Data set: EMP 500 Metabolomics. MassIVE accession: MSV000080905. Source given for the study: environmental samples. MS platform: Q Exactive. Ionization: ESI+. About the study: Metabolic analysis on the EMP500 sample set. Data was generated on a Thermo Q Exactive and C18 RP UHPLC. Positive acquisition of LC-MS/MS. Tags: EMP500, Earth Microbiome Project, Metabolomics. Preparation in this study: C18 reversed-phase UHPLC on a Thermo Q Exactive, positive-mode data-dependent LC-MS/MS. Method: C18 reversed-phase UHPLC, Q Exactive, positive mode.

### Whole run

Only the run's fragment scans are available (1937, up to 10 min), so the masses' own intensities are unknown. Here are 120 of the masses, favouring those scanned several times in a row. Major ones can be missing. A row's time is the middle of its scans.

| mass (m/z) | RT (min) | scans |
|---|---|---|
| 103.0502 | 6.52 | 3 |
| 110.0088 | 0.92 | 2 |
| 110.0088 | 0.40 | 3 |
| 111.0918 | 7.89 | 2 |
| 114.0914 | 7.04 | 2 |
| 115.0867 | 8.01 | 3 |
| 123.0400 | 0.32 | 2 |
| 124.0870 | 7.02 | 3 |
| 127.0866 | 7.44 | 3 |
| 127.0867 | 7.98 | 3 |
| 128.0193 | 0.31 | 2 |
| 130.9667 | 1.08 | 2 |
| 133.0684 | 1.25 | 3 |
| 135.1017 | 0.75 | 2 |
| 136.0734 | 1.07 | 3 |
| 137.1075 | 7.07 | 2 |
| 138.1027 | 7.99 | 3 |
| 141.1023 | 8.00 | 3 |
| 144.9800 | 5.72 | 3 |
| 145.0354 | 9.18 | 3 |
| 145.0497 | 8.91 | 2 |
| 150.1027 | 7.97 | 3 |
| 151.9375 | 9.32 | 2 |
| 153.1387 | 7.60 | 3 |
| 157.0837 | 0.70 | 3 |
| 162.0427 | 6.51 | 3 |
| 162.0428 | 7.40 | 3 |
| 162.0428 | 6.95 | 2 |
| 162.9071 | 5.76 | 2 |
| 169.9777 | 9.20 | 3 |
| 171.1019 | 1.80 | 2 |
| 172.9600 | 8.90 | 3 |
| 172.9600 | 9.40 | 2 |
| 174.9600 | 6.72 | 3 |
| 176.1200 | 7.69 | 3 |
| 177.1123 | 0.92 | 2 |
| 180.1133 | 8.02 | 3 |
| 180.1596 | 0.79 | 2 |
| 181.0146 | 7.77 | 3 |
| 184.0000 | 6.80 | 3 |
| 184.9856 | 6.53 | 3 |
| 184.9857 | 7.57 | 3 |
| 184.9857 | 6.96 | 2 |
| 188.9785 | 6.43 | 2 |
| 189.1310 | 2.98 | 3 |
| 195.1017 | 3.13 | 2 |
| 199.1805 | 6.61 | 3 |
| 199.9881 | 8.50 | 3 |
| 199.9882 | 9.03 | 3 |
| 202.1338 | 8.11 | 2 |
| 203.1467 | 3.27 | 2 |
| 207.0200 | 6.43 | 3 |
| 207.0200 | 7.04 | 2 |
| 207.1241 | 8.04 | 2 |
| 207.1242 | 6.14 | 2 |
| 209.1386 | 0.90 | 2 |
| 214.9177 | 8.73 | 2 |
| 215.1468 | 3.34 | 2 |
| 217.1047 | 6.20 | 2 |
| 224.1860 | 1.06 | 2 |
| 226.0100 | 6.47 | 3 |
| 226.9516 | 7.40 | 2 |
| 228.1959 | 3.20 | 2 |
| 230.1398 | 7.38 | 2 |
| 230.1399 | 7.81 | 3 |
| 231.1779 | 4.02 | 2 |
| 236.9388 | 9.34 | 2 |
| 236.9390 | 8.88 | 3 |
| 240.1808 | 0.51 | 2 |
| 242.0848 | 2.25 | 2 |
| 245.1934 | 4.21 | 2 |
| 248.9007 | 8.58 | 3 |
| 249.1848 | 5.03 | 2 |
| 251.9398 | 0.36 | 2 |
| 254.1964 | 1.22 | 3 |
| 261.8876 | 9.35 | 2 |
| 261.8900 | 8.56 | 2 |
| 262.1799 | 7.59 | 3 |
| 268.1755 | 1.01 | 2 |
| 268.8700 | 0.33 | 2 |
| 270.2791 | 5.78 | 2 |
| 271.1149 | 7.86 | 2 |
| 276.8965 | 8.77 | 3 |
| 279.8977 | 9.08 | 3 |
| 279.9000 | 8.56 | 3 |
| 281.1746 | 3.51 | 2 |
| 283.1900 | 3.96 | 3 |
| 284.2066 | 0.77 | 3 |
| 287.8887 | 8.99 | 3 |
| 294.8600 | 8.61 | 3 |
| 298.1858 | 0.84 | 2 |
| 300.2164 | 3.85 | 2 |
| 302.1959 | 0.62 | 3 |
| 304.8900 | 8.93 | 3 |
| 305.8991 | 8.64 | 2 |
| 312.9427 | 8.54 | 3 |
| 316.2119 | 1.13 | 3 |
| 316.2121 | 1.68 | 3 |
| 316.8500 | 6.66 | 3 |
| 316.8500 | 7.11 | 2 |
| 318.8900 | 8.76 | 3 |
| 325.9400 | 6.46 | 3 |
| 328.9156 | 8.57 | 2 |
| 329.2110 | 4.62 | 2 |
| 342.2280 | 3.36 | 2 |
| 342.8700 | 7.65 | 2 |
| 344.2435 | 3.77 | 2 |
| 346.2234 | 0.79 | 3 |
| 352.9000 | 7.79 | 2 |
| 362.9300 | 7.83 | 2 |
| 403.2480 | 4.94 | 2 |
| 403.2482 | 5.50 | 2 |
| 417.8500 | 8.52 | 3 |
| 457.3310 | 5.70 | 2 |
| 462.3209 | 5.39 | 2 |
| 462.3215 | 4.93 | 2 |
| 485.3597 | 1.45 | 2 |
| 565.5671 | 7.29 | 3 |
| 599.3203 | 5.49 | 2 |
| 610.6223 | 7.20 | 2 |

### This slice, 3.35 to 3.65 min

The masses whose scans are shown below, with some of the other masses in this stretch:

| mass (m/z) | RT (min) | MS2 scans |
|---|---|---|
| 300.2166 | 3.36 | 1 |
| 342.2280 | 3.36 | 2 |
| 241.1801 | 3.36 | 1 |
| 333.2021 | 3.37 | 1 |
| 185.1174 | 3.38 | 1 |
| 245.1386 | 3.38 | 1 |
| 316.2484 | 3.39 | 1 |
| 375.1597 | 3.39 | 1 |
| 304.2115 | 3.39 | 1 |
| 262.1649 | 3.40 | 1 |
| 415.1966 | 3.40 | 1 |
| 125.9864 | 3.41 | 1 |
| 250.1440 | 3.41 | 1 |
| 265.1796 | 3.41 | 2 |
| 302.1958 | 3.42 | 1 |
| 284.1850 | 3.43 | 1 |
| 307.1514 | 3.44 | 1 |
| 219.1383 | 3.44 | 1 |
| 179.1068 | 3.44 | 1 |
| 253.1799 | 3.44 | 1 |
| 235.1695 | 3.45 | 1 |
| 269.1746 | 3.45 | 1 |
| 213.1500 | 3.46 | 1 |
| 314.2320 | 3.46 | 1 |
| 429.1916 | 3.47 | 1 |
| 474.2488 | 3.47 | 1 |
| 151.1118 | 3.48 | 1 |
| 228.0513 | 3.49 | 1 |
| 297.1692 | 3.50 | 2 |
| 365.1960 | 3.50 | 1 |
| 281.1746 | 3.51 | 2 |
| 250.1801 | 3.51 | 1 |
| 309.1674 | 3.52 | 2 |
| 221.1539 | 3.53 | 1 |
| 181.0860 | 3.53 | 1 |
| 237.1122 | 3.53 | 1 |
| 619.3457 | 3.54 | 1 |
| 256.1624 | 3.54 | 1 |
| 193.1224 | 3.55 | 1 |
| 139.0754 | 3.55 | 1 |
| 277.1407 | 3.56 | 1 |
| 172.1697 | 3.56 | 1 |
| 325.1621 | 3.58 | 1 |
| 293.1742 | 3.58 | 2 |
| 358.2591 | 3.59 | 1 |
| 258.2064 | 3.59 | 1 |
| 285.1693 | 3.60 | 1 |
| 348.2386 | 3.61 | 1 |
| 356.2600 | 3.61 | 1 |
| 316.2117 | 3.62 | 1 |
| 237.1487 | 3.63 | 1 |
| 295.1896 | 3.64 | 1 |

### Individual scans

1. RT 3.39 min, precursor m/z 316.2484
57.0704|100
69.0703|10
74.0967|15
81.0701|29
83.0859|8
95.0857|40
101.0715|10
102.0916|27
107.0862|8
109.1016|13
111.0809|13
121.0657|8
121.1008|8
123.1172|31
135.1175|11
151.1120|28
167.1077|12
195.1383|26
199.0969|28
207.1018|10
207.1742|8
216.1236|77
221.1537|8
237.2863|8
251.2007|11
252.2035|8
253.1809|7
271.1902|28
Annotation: Ion formula C17H34NO4+; adduct and structure open. Confidence 0.98.

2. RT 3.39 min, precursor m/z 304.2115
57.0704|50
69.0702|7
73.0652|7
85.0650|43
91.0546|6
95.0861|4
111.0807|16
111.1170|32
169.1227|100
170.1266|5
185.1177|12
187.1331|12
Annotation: Ion formula probably C15H30NO5+. Confidence 0.70.

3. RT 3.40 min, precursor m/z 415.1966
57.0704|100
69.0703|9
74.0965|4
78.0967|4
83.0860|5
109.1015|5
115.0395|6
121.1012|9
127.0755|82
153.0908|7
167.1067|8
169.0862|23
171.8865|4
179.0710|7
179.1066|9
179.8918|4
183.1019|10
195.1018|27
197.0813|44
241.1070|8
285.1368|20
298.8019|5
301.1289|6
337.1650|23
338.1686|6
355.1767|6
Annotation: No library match. Candidate ion formulas, none certain: C20H31O9+ 0.81. If right, neutral C20H30O9, [M+H]+. Small ions: 121.1012 C9H13+, 115.0395 C5H7O3+, 83.0860 C6H11+, 69.0703 C5H9+, 57.0704 C4H9+.

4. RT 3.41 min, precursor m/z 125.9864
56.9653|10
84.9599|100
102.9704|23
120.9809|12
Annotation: Likely calcium adduct ion: CaC3H4NO2+. Confidence 0.65.

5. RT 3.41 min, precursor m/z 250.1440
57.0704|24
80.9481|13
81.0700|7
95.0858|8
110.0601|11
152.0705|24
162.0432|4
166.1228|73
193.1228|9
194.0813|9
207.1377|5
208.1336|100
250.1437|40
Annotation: Ion formula C14H20NO3+; adduct and structure open. Confidence 1.00.

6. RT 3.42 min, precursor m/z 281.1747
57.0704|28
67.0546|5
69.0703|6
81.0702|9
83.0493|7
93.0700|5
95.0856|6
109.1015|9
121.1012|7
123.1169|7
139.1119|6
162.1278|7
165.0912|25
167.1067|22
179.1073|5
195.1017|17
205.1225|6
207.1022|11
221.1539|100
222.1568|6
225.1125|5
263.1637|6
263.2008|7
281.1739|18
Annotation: C16H25O4+; most likely C16H24O4 as [M+H]+. No structure assigned. Confidence 0.80.

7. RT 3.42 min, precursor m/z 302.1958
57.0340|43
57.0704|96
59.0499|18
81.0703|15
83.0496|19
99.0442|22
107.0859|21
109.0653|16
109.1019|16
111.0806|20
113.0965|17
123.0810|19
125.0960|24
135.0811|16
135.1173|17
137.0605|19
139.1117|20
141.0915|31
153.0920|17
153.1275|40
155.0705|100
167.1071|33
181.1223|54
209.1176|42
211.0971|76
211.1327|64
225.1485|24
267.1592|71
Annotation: Ion formula probably C15H28NO5+. Confidence 0.61.

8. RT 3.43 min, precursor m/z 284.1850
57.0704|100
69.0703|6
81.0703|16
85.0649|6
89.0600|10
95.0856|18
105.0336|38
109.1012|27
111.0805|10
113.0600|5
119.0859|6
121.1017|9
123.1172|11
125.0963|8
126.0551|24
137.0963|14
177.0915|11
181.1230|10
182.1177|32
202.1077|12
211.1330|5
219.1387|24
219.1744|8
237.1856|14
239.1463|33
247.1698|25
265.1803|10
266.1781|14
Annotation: Ion formula probably C15H26NO4+. Confidence 0.84.

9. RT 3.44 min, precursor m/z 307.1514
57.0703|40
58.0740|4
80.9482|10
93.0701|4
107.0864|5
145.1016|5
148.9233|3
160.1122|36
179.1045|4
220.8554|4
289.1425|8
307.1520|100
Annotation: Ion formula probably C15H24NaO5+. Confidence 0.75.
Structure candidates for C15H24O5 [M+Na]+, most likely first: CC(C)COC1C=CC(=O)C(COC(=O)C(C)(C)C)O1 (0.10) | CCCCOC1C=CC(=O)C(COC(=O)C(C)(C)C)O1 (0.05) | not listed (0.85)

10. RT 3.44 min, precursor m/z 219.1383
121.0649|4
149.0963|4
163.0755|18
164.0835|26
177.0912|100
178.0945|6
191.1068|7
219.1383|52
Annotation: Ion formula C14H19O2+; adduct and structure open. Confidence 0.99.

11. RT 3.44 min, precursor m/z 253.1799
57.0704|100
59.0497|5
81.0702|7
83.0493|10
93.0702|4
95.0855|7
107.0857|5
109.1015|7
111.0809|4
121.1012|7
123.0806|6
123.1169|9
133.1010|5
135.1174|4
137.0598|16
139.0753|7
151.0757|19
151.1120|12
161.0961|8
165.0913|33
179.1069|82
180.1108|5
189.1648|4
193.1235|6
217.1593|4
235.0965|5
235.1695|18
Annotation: C15H25O3+; most likely C15H24O3 as [M+H]+. No structure assigned. Confidence 0.86.

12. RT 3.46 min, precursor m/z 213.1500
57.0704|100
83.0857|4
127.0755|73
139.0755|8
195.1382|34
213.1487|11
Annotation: C12H21O3+; most likely C12H20O3 as [M+H]+. No structure assigned. Confidence 0.89.

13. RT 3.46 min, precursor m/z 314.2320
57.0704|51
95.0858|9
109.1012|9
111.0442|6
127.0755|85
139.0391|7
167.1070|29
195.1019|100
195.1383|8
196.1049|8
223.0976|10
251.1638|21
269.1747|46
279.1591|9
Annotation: Ion formula probably C17H32NO4+. This scan alone may not settle the call. Confidence 0.74.

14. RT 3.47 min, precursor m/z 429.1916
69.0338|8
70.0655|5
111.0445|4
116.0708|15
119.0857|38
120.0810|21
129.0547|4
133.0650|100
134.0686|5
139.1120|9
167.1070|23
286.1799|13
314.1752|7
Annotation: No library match. No confident formula. Small ions: 139.1120 C9H15O+, 120.0810 C8H10N+, 119.0857 C9H11+, 116.0708 C5H10NO2+, 69.0338 C4H5O+. Often a marker: 120.0810 (phenylalanine immonium); isomers are possible.

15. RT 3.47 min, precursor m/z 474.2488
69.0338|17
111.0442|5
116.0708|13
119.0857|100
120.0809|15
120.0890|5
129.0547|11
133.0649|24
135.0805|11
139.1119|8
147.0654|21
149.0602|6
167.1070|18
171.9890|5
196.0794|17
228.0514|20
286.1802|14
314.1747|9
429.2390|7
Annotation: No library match. No confident formula. Small ions: 120.0809 C8H10N+, 119.0857 C9H11+, 116.0708 C5H10NO2+, 111.0442 C6H7O2+, 69.0338 C4H5O+.

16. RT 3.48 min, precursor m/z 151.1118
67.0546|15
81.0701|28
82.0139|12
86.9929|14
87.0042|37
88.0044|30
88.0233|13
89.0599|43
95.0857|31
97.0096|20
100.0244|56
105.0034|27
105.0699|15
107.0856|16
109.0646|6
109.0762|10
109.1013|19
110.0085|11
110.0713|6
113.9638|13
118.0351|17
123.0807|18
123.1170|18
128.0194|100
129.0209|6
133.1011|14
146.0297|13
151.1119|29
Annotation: Ion formula C10H15O+; adduct and structure open. Much of the strong signal is not assigned to this ion.

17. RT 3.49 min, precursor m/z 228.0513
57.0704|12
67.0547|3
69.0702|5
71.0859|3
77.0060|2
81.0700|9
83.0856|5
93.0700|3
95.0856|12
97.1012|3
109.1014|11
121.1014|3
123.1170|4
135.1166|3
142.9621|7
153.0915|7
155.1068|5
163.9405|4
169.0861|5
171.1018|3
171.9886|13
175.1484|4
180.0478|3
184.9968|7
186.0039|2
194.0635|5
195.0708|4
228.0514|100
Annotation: Ion formula probably C10H14NOS2+. Confidence 0.57.

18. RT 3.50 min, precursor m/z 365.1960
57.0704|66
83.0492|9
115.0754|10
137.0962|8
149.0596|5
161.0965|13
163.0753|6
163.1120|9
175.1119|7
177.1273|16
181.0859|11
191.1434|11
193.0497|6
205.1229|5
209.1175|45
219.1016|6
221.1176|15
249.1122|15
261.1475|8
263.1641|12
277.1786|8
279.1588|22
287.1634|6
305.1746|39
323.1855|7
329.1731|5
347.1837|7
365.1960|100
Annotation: C20H29O6+; most likely C20H28O6 as [M+H]+. No structure assigned. Confidence 0.84.

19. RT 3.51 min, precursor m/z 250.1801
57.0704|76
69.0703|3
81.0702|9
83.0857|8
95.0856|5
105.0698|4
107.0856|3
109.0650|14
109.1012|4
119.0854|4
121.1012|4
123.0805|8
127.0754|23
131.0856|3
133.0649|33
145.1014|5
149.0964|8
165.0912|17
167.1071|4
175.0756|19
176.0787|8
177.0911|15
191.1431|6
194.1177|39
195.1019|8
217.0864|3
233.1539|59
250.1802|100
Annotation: Ion formula C15H24NO2+; adduct and structure open. Confidence 1.00.

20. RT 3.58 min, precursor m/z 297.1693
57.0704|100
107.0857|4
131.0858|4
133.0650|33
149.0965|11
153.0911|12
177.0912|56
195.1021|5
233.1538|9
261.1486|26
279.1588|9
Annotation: Ion formula C16H25O5+; adduct and structure open. Confidence 0.98.

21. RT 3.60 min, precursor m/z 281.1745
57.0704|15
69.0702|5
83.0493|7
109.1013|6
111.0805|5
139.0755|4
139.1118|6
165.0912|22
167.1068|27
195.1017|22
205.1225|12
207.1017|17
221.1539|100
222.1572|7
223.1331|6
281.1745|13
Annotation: Ion formula C16H25O4+; adduct and structure open. Confidence 1.00.

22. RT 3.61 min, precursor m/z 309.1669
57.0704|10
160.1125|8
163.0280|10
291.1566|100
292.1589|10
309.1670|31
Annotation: C15H26NaO5+; most likely C15H26O5 as [M+Na]+. No structure assigned. Confidence 0.87.

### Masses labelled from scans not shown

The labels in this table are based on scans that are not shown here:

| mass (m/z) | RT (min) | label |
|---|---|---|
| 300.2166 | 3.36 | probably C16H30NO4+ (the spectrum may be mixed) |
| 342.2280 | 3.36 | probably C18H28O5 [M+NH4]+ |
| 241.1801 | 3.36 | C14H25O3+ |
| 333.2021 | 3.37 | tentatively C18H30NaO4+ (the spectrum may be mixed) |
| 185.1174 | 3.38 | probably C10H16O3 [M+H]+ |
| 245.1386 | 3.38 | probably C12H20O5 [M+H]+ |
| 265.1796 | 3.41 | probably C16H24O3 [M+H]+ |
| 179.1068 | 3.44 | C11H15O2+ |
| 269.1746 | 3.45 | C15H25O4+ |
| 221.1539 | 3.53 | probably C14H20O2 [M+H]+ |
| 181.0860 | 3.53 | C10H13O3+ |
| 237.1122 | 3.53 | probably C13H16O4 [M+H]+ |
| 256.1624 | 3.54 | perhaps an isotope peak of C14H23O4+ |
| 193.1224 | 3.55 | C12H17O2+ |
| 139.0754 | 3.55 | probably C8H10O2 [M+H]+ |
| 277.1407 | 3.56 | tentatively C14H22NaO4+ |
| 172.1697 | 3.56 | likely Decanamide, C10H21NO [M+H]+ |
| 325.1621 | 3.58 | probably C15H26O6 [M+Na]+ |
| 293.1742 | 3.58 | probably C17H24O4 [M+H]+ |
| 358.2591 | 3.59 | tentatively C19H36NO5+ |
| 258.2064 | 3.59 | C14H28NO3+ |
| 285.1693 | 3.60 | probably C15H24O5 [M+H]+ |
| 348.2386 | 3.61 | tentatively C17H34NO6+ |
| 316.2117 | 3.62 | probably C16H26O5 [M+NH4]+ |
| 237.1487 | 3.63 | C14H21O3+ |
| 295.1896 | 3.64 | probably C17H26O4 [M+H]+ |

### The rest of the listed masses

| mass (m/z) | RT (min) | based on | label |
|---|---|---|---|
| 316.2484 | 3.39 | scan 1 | C17H34NO4+ |
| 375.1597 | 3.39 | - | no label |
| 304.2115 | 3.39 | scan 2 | tentatively C15H30NO5+ |
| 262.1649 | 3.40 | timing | probably [M+NH4]+ of the molecule that gives 245.1386 (C12H20O5) |
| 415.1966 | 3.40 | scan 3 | no label |
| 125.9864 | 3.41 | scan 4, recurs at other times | probably a calcium adduct ion (perhaps background, or a peak's tail) |
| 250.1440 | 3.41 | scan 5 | C14H20NO3+ |
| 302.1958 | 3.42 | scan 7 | tentatively C15H28NO5+ |
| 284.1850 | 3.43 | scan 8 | tentatively C15H26NO4+ |
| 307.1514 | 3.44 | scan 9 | tentatively C15H24NaO5+ |
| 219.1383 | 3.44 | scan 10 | C14H19O2+ |
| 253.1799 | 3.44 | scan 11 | probably C15H24O3 [M+H]+ |
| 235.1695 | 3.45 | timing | probably [M+H-H2O]+ of the molecule that gives 253.1799 (C15H24O3) |
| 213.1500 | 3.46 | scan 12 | probably C12H20O3 [M+H]+ |
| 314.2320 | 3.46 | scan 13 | tentatively C17H32NO4+ |
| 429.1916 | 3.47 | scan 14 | no label |
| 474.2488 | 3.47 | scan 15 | no label |
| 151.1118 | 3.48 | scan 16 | probably C10H15O+ (the spectrum may be mixed) |
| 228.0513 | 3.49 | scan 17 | tentatively C10H14NOS2+ |
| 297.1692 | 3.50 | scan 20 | C16H25O5+ |
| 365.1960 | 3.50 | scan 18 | probably C20H28O6 [M+H]+ |
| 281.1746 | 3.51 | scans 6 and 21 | probably C16H24O4 [M+H]+ |
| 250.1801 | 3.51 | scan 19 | C15H24NO2+ |
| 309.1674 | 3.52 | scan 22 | probably C15H26O5 [M+Na]+ |
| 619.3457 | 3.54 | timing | probably [2M+Na]+ of the molecule that gives 316.2117 (C16H26O5) |
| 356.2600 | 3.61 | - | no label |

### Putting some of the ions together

- At 3.38 min, 2 masses probably come from one molecule, C12H20O5: 245.1386 [M+H]+ and 262.1649 [M+NH4]+.
- At 3.44 min, 2 masses probably come from one molecule, C15H24O3: 253.1799 [M+H]+ and 235.1695 [M+H-H2O]+.
- At 3.62 min, 2 masses probably come from one molecule, C16H26O5: 316.2117 [M+NH4]+ and 619.3457 [2M+Na]+.